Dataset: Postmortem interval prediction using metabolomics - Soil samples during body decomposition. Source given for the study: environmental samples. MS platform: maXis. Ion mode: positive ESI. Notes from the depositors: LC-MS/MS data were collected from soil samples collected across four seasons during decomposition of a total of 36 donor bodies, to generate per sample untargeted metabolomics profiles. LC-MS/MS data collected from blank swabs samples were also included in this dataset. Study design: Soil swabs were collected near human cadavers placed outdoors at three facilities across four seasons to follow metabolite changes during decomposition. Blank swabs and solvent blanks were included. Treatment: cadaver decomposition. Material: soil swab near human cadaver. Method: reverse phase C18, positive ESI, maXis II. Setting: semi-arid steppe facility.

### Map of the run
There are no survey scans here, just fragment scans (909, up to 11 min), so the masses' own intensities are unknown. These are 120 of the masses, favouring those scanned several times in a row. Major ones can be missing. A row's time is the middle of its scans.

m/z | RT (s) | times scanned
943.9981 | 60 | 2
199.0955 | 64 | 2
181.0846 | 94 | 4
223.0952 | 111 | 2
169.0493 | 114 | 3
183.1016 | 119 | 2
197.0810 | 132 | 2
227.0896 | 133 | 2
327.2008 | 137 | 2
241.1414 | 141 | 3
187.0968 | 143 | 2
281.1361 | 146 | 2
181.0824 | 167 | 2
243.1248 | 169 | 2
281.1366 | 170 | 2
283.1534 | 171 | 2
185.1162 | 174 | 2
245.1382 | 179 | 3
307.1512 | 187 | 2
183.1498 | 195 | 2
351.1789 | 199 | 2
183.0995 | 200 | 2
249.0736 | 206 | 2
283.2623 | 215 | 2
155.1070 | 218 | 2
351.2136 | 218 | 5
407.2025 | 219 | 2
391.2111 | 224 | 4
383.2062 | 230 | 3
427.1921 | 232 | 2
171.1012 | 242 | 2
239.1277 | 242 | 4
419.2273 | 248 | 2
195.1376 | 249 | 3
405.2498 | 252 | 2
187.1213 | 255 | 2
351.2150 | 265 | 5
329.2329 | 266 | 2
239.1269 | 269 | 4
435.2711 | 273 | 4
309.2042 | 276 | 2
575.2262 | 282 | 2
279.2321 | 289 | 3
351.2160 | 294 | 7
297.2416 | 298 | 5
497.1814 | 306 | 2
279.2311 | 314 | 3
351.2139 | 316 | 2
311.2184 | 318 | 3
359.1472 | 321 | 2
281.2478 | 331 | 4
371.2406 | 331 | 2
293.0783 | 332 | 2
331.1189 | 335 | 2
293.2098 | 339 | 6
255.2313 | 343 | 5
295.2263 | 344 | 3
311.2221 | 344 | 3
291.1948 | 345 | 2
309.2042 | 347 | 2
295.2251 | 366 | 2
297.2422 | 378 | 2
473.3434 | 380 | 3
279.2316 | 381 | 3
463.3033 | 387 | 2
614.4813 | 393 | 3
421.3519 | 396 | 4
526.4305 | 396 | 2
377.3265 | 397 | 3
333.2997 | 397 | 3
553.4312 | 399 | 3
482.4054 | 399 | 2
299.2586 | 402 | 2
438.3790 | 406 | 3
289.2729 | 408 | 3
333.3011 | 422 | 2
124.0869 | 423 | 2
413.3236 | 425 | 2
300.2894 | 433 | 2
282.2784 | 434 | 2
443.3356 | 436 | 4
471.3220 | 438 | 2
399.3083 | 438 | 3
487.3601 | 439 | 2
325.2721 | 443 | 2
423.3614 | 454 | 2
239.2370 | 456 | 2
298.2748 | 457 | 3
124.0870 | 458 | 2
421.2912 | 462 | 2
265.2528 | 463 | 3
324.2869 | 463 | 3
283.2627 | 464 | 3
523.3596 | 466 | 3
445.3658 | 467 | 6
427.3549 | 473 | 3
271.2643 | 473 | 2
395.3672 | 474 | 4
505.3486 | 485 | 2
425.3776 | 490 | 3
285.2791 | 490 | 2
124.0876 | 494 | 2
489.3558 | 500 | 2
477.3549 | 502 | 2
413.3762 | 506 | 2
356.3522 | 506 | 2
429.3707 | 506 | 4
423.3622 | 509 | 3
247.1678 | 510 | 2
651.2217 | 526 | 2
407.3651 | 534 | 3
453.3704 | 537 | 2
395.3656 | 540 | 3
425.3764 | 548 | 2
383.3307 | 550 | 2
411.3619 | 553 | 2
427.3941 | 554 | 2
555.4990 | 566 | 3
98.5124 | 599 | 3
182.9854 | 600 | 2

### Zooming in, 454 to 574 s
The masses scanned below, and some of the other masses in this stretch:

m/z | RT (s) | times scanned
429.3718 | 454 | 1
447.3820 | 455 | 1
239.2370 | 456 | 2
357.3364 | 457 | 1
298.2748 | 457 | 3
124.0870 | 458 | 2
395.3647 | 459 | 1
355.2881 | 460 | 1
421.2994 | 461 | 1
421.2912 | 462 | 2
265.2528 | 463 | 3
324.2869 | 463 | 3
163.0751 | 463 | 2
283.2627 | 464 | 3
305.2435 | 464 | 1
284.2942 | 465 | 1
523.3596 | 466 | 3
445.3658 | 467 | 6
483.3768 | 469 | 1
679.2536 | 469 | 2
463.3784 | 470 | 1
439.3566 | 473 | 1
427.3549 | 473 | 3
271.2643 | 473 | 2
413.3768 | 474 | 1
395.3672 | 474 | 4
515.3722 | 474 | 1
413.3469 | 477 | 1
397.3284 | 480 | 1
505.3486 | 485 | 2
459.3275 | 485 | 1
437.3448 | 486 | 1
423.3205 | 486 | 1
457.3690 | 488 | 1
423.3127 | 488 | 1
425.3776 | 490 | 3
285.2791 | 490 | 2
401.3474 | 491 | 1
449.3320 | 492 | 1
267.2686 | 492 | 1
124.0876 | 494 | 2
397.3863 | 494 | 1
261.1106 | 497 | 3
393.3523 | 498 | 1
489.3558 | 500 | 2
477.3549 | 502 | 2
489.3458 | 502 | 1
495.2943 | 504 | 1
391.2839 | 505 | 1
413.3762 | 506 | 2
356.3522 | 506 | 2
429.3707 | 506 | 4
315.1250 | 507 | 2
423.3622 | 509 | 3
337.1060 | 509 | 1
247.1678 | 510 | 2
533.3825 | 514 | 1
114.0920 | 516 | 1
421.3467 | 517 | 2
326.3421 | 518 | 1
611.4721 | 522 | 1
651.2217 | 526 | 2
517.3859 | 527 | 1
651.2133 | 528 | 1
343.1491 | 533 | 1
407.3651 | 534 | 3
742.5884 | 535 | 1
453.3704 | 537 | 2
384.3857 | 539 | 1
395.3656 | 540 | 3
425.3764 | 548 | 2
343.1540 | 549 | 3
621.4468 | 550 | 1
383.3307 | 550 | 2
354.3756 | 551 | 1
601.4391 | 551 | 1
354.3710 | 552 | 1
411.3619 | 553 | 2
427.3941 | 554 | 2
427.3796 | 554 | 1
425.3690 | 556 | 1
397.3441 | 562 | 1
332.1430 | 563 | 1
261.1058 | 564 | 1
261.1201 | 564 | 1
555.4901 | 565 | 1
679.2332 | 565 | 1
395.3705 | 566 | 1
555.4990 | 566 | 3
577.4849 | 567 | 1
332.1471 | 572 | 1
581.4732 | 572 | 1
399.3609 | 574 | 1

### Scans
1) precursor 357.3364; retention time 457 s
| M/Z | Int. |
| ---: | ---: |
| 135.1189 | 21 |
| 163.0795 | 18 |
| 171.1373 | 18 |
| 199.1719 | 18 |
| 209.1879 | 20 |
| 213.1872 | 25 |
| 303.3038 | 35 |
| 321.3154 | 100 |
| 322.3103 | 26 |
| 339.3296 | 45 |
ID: Composition C22H45O3+; not identified further. Confidence 0.92.
Peak assignments: 339.3296 C22H43O2+ loss of H2O; 321.3154 C22H41O+ loss of 2 H2O; 303.3038 C22H39+ loss of 3 H2O; 213.1872 C13H25O2+; 171.1373 C10H19O2+

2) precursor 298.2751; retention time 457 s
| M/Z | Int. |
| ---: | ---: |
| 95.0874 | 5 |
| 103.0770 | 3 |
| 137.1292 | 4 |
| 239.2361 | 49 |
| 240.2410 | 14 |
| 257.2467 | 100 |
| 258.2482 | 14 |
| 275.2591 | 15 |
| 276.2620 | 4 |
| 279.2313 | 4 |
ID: Composition C18H36NO2+; not identified further. A better scan would help confirm this. Confidence 0.91.
Peak assignments: 257.2467 C16H33O2+ loss of C2H3N; 239.2361 C16H31O+ loss of C2H5NO; 95.0874 C7H11+

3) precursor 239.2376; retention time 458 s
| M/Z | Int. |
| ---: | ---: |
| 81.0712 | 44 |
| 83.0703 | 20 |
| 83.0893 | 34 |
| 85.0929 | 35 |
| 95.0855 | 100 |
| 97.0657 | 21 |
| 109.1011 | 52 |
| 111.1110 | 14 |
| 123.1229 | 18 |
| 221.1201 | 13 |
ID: Composition C16H31O+; not identified further. A better scan would help confirm this. Confidence 0.98.
Peak assignments: 109.1011 C8H13+; 97.0657 C6H9O+; 95.0855 C7H11+; 81.0712 C6H9+

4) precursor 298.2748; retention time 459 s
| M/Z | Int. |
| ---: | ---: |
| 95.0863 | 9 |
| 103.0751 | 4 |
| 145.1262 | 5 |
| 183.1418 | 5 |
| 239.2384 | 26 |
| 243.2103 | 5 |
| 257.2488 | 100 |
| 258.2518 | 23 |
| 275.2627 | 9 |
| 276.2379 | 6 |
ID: Composition C18H36NO2+; not identified further. A better scan would help confirm this. Confidence 0.91.
Peak assignments: 257.2488 C16H33O2+ loss of C2H3N; 239.2384 C16H31O+ loss of C2H5NO; 103.0751 C5H11O2+; 95.0863 C7H11+

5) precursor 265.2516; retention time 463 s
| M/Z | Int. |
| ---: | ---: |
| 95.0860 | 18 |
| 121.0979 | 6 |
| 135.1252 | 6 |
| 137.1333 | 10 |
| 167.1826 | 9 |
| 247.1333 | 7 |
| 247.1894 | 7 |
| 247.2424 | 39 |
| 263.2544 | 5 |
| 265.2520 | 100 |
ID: C18H33O+; most likely C18H32O as [M+H]+. No structure assigned. Confidence 0.75.
Peak assignments: 265.2520 C18H33O+ precursor; 247.2424 C18H31+ loss of H2O; 137.1333 C10H17+; 95.0860 C7H11+

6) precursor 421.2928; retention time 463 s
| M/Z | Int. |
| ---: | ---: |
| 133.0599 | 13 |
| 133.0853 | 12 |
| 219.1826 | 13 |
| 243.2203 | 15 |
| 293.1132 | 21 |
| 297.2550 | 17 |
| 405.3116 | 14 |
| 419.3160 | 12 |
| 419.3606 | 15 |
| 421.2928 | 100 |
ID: Tentative composition C23H42NaO5+. Another ion of the same compound would help confirm this.

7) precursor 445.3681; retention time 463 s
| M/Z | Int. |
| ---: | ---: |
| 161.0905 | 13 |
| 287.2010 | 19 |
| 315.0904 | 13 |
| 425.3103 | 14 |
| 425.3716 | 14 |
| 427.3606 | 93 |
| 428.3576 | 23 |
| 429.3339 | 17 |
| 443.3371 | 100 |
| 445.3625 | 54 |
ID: Tentative composition C29H49O3+. A better scan would help confirm this. Some main peaks are unassigned, so the spectrum may be mixed.

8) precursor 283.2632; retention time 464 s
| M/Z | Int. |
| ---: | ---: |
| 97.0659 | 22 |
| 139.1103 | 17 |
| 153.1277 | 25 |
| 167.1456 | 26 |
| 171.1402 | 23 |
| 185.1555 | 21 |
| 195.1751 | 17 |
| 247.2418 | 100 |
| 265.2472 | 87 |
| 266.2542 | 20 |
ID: Composition C18H35O2+; not identified further. Confidence 0.94.
Peak assignments: 247.2418 C18H31+ loss of 2 H2O; 195.1751 C13H23O+ loss of C5H12O; 185.1555 C11H21O2+ loss of C7H14; 153.1277 C10H17O+; 139.1103 C9H15O+; 97.0659 C6H9O+

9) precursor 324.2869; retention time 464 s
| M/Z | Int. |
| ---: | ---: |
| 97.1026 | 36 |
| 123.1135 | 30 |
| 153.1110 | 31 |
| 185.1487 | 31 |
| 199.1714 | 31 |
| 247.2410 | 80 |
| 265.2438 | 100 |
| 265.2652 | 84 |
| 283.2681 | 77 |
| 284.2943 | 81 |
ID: Tentative composition C20H38NO2+. A better scan would help confirm this. Some main peaks are unassigned, so the spectrum may be mixed.

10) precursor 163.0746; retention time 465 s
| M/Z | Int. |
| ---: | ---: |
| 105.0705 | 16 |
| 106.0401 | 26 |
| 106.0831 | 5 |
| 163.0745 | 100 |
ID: C10H11O2+; most likely C10H10O2 as [M+H]+. No structure assigned. Confidence 0.92.
Chance of each structure for C10H10O2 [M+H]+: Safrole, C=CCc1ccc2c(c1)OCO2 26%; 4-prop-1-en-2-yl-1,3-benzodioxole, C=C(C)c1cccc2c1OCO2 5%; 5-ethenyl-6-methyl-1,3-benzodioxole, C=Cc1cc2c(cc1C)OCO2 4%; other 65%
Peak assignments: 163.0745 C10H11O2+ precursor; 105.0705 C8H9+ loss of C2H2O2

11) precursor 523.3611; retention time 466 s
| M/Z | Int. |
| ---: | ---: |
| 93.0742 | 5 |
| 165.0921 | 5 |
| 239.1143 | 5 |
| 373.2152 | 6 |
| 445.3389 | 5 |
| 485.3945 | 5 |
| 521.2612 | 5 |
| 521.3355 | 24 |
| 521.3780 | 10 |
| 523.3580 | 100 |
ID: Composition C28H52NaO7+; not identified further. Another ion of the same compound would help confirm this.

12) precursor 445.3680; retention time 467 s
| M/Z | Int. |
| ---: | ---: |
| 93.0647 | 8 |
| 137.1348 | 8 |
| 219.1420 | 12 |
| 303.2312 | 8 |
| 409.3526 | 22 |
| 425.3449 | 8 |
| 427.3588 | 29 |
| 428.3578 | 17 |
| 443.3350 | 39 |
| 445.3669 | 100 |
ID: Tentative composition C29H49O3+. A better scan would help confirm this.

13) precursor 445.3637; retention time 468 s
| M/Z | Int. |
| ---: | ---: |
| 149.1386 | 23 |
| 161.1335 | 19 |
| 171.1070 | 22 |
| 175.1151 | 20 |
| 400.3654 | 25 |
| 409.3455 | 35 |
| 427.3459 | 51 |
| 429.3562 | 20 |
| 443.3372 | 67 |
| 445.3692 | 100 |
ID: Tentative composition C29H49O3+. A better scan would help confirm this.

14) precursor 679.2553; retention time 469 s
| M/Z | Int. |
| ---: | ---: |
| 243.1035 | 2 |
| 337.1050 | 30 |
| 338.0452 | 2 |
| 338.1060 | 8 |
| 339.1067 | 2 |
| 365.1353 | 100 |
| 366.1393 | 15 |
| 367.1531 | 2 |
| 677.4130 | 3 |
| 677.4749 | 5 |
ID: Candidate ion formulas, none certain: C26H48O18P+, score 0.15.

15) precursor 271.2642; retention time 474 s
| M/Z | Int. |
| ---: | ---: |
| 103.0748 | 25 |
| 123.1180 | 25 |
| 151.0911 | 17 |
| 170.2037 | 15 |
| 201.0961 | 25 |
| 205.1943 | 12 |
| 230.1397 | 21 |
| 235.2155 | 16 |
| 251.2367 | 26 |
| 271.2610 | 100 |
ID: Candidate ion formulas, none certain: C17H35O2+, score 0.23.

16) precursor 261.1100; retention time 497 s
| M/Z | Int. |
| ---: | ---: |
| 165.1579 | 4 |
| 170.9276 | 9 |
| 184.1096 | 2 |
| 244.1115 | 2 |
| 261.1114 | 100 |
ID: Tentative composition C13H18NaO4+. Another ion of the same compound would help confirm this.

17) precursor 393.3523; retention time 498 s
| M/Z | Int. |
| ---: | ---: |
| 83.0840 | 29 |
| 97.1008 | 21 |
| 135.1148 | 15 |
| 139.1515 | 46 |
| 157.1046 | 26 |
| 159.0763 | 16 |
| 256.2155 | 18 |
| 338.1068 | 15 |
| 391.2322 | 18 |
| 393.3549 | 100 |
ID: Low-mass fragments fit 97.1008 C7H13+, 83.0840 C6H11+.

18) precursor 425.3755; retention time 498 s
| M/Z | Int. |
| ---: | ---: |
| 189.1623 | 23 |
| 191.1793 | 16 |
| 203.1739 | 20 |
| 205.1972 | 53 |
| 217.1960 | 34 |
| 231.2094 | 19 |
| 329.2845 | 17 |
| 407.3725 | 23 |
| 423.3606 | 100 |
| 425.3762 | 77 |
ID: Tentative composition C30H49O+.

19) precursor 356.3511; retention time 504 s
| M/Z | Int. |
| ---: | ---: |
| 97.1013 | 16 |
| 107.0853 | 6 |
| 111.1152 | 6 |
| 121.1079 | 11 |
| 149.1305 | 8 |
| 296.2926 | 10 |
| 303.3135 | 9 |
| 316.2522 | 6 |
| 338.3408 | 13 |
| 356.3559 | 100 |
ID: Composition C22H46NO2+; not identified further. Confidence 0.91.
Chance of each structure: Phytyl acetate, CC(=O)OCC=C(C)CCCC(C)CCCC(C)CCCC(C)C as [M+NH4]+ 28%; 22-aminodocosanoic acid, NCCCCCCCCCCCCCCCCCCCCCC(=O)O as [M+H]+ 13%; N-butyl-12-hydroxyoctadecanamide, CCCCCCC(O)CCCCCCCCCCC(=O)NCCCC as [M+H]+ 4%; other 55%
Peak assignments: 356.3559 C22H46NO2+ precursor; 338.3408 C22H44NO+ loss of H2O; 296.2926 C19H38NO+ loss of C3H8O; 111.1152 C8H15+; 107.0853 C8H11+; 97.1013 C7H13+

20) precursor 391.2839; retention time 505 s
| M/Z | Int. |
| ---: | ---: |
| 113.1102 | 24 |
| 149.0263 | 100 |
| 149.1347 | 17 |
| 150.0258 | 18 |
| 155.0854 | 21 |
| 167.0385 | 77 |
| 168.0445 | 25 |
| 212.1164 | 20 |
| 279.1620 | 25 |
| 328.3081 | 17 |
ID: C24H39O4+; most likely C24H38O4 as [M+H]+. No structure assigned. Some main peaks are unassigned, so the spectrum may be mixed.

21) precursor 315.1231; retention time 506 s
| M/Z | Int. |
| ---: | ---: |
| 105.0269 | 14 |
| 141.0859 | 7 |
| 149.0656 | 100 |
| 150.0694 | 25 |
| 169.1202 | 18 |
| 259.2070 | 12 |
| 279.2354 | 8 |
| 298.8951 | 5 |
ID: Tentative composition C16H20NaO5+. A better scan would help confirm this. Some main peaks are unassigned, so the spectrum may be mixed.

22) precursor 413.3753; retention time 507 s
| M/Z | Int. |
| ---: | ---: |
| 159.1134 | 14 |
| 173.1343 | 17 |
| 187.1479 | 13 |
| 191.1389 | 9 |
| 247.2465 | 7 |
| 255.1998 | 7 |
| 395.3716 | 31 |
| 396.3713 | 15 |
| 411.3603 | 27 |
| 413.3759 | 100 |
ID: Tentative composition C29H49O+.

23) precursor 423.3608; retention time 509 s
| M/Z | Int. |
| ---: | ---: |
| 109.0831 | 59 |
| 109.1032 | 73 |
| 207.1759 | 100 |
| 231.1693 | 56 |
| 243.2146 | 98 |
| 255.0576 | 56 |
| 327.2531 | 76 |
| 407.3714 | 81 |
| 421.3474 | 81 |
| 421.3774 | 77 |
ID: Tentative composition C30H47O+. A better scan would help confirm this. Some main peaks are unassigned, so the spectrum may be mixed.

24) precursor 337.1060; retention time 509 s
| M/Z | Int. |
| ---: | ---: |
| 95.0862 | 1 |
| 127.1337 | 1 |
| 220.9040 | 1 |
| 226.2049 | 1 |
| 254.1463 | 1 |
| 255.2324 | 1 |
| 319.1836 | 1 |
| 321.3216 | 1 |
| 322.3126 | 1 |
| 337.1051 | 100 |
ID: Composition C18H18NaO5+; not identified further. Another ion of the same compound would help confirm this.

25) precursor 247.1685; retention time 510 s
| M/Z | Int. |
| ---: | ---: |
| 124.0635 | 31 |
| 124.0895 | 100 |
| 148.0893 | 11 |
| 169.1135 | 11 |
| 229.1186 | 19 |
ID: Composition C12H19N6+; not identified further. A better scan would help confirm this. Some main peaks are unassigned, so the spectrum may be mixed.

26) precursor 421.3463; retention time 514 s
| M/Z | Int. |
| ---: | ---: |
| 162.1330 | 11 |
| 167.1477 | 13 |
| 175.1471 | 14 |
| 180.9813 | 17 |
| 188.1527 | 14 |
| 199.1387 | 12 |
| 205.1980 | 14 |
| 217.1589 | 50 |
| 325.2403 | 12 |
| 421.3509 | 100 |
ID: Tentative composition C30H45O+. A better scan would help confirm this.

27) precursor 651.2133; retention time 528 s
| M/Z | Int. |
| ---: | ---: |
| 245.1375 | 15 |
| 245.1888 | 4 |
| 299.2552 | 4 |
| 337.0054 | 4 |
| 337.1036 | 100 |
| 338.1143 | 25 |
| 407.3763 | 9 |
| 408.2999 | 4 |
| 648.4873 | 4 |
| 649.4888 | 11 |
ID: Tentative composition C36H36NaO10+. A better scan would help confirm this. Confidence 0.88.

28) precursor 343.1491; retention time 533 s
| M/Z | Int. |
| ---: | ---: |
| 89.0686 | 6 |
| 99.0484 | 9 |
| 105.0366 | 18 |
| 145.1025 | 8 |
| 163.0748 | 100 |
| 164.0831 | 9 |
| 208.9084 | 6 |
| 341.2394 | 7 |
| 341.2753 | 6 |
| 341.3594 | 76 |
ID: Likely Di(propylene glycol) dibenzoate, CC(COCC(C)OC(=O)c1ccccc1)OC(=O)c1ccccc1 or a close isomer (C20H22O5, [M+H]+). Confidence 0.84. Likely class: Benzene and substituted derivatives. A better scan would help confirm this.
Chance of each structure for C20H22O5 [M+H]+: Di(propylene glycol) dibenzoate, CC(COCC(C)OC(=O)c1ccccc1)OC(=O)c1ccccc1 40%; 2-(2-benzoyloxypropoxy)propyl benzoate, CC(COC(=O)c1ccccc1)OCC(C)OC(=O)c1ccccc1 11%; 2-(1-benzoyloxypropan-2-yloxy)propyl benzoate, CC(COC(=O)c1ccccc1)OC(C)COC(=O)c1ccccc1 5%; 3-(3-benzoyloxypropoxy)propyl benzoate, O=C(OCCCOCCCOC(=O)c1ccccc1)c1ccccc1 5%; other 39%
Peak assignments: 163.0748 C10H11O2+; 145.1025 C11H13+

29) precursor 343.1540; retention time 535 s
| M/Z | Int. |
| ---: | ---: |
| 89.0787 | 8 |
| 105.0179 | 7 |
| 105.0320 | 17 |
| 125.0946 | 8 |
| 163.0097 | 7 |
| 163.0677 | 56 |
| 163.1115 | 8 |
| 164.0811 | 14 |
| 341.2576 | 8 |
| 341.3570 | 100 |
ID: Composition C20H23O5+; not identified further. A better scan would help confirm this. Some main peaks are unassigned, so the spectrum may be mixed.

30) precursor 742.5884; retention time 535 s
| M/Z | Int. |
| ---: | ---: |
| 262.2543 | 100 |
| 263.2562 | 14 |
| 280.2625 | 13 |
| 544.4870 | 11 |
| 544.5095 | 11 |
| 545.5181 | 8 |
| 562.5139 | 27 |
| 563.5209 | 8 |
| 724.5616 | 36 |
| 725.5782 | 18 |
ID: C42H80NO9+; most likely C42H79NO9 as [M+H]+. No structure assigned. Confidence 0.96. Likely class: Sphingolipids.
Peak assignments: 563.5209 C40H67O+; 562.5139 C36H68NO3+; 545.5181 C33H69O5+; 544.5095 C36H66NO2+; 280.2625 C18H34NO+; 262.2543 C18H32N+

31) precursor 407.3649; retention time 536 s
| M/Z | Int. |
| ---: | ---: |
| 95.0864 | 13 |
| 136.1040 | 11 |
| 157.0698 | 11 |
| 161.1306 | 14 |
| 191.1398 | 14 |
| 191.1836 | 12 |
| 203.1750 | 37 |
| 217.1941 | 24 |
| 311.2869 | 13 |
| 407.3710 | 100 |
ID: Tentative composition C30H47+. A better scan would help confirm this.

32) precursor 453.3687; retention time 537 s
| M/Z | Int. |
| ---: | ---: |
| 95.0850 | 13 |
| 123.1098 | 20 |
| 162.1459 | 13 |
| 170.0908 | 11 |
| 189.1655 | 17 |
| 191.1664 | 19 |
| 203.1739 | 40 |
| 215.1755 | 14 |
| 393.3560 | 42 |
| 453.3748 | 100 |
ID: Tentative composition C31H49O2+. A better scan would help confirm this.

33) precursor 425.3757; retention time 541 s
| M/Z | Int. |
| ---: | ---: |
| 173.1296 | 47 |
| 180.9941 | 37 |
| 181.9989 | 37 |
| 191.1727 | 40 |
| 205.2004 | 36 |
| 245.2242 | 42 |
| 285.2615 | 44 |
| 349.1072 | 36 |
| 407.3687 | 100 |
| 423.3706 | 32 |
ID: Tentative composition C30H49O+. Some main peaks are unassigned, so the spectrum may be mixed.

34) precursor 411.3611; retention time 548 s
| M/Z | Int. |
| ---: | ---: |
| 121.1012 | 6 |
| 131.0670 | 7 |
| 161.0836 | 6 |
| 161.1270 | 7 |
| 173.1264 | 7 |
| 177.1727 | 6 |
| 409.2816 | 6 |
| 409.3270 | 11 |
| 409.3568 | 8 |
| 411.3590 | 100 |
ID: Tentative composition C29H47O+. Another ion of the same compound would help confirm this.

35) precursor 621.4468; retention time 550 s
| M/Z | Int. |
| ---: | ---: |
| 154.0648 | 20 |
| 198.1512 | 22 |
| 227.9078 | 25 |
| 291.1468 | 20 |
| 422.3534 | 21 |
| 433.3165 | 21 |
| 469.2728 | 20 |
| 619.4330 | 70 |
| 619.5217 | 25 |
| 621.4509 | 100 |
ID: Tentative composition C38H62NaO5+. Another ion of the same compound would help confirm this.

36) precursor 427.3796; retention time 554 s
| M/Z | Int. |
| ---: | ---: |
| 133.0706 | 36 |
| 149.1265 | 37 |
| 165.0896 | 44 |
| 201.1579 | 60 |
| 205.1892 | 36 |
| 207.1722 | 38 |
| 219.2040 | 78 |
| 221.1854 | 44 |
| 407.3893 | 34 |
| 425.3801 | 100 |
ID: Low-mass fragments fit 149.1265 C6H17N2O2+.

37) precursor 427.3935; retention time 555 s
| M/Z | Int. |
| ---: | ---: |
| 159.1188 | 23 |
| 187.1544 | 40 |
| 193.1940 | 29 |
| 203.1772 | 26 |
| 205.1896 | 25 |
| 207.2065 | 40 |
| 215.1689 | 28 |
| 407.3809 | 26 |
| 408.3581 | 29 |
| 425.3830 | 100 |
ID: Tentative composition C30H51O+. Some main peaks are unassigned, so the spectrum may be mixed.

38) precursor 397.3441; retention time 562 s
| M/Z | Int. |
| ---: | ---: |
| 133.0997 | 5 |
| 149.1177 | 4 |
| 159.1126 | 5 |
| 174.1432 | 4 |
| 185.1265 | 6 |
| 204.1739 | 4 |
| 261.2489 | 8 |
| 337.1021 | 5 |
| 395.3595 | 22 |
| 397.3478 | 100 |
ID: Tentative composition C28H45O+. A better scan would help confirm this.

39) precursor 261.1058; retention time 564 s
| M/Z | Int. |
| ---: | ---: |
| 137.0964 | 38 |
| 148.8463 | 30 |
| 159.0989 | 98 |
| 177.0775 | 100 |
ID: Tentative composition C13H18NaO4+. Another ion of the same compound would help confirm this.

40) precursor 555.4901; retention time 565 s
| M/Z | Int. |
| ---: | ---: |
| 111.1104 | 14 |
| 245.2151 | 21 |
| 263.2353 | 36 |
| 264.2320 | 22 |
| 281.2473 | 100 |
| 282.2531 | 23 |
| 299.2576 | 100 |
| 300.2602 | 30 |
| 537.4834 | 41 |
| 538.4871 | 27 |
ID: Composition C34H67O5+; not identified further. A better scan would help confirm this. Confidence 0.90.
Peak assignments: 537.4834 C34H65O4+ loss of H2O; 299.2576 C18H35O3+; 281.2473 C18H33O2+; 263.2353 C18H31O+

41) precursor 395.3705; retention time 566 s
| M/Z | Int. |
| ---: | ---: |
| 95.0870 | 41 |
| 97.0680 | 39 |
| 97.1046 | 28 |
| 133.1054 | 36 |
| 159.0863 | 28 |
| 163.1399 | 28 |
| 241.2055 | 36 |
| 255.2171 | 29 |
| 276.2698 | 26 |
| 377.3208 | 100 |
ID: Low-mass fragments fit 95.0870 C7H11+.

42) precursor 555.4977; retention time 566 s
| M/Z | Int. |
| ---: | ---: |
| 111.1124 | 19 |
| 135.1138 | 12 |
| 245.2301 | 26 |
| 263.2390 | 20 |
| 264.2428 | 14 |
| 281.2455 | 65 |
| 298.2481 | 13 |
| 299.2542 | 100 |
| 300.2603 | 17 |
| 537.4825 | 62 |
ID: Composition C34H67O5+; not identified further. Some main peaks are unassigned, so the spectrum may be mixed.

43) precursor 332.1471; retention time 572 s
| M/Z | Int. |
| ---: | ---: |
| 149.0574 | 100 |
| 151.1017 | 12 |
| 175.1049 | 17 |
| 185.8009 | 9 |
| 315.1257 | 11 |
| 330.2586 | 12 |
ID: Composition C18H22NO5+; not identified further. A better scan would help confirm this. Some main peaks are unassigned, so the spectrum may be mixed.

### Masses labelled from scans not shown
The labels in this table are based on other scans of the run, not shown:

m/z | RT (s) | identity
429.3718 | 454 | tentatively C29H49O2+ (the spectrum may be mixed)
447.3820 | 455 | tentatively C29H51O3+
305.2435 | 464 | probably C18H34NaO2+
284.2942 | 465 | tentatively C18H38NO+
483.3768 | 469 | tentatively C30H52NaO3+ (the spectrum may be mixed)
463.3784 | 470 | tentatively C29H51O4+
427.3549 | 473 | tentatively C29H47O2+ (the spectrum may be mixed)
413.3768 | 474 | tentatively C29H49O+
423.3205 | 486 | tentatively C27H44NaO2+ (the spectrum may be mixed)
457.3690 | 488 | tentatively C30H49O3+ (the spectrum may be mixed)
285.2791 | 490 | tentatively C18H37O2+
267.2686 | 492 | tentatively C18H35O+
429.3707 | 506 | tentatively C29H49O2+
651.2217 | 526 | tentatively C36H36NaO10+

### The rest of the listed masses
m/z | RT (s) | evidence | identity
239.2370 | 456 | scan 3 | probably C16H31O+
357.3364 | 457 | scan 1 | C22H45O3+
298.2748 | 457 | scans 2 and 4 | probably C18H36NO2+
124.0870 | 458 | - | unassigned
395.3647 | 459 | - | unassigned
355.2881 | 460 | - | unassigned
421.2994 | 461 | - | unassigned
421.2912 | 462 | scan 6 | tentatively C23H42NaO5+
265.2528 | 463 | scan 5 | probably C18H32O [M+H]+
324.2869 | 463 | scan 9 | tentatively C20H38NO2+ (the spectrum may be mixed)
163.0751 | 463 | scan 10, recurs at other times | probably C10H10O2 [M+H]+ (perhaps background, or a peak's tail)
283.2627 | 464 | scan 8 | C18H35O2+
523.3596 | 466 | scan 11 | probably C28H52NaO7+
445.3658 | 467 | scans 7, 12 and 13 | tentatively C29H49O3+ (the spectrum may be mixed)
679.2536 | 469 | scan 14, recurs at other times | unassigned (perhaps background, or a peak's tail)
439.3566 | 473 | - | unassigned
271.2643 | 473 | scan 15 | unassigned
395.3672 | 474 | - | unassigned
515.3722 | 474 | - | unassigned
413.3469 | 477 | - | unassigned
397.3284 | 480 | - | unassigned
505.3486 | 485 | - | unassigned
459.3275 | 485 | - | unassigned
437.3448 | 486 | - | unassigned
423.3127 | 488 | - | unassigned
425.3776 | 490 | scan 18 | tentatively C30H49O+
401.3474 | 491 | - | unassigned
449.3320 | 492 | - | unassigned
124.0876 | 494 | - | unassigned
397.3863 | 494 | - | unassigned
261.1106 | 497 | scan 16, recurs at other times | tentatively C13H18NaO4+ (perhaps background, or a peak's tail)
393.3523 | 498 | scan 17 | unassigned
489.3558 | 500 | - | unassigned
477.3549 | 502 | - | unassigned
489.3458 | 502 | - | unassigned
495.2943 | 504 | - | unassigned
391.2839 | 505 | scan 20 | probably C24H38O4 [M+H]+ (the spectrum may be mixed)
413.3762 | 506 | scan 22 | tentatively C29H49O+
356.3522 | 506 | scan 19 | C22H46NO2+
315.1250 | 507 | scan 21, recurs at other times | tentatively C16H20NaO5+ (the spectrum may be mixed) (perhaps background, or a peak's tail)
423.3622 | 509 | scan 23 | tentatively C30H47O+ (the spectrum may be mixed)
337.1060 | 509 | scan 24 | probably C18H18NaO5+
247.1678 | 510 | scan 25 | probably C12H19N6+ (the spectrum may be mixed)
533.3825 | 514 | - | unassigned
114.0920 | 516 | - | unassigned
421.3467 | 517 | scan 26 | tentatively C30H45O+
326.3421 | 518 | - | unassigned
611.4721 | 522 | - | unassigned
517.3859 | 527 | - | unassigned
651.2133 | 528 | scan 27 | tentatively C36H36NaO10+
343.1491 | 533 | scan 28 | likely Di(propylene glycol) dibenzoate or an isomer, C20H22O5 [M+H]+, usually a lab contaminant
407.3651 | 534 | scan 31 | tentatively C30H47+
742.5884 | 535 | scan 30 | probably C42H79NO9 [M+H]+
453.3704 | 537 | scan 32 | tentatively C31H49O2+
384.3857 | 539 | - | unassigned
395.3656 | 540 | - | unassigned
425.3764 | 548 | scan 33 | tentatively C30H49O+ (the spectrum may be mixed)
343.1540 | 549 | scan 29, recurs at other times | probably C20H23O5+ (the spectrum may be mixed) (perhaps background, or a peak's tail)
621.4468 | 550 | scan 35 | tentatively C38H62NaO5+
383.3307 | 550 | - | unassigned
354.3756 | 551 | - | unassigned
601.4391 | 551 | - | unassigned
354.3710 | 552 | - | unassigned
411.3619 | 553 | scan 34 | tentatively C29H47O+
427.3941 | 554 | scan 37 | tentatively C30H51O+ (the spectrum may be mixed)
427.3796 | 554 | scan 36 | unassigned
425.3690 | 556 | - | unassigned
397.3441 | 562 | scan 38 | tentatively C28H45O+
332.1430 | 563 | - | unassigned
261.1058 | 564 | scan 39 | tentatively C13H18NaO4+
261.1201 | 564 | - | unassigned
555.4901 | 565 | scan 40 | probably C34H67O5+
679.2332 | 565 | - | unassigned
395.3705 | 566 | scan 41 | unassigned
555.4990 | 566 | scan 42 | probably C34H67O5+ (the spectrum may be mixed)
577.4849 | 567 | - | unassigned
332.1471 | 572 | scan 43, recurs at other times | probably C18H22NO5+ (the spectrum may be mixed) (perhaps background, or a peak's tail)
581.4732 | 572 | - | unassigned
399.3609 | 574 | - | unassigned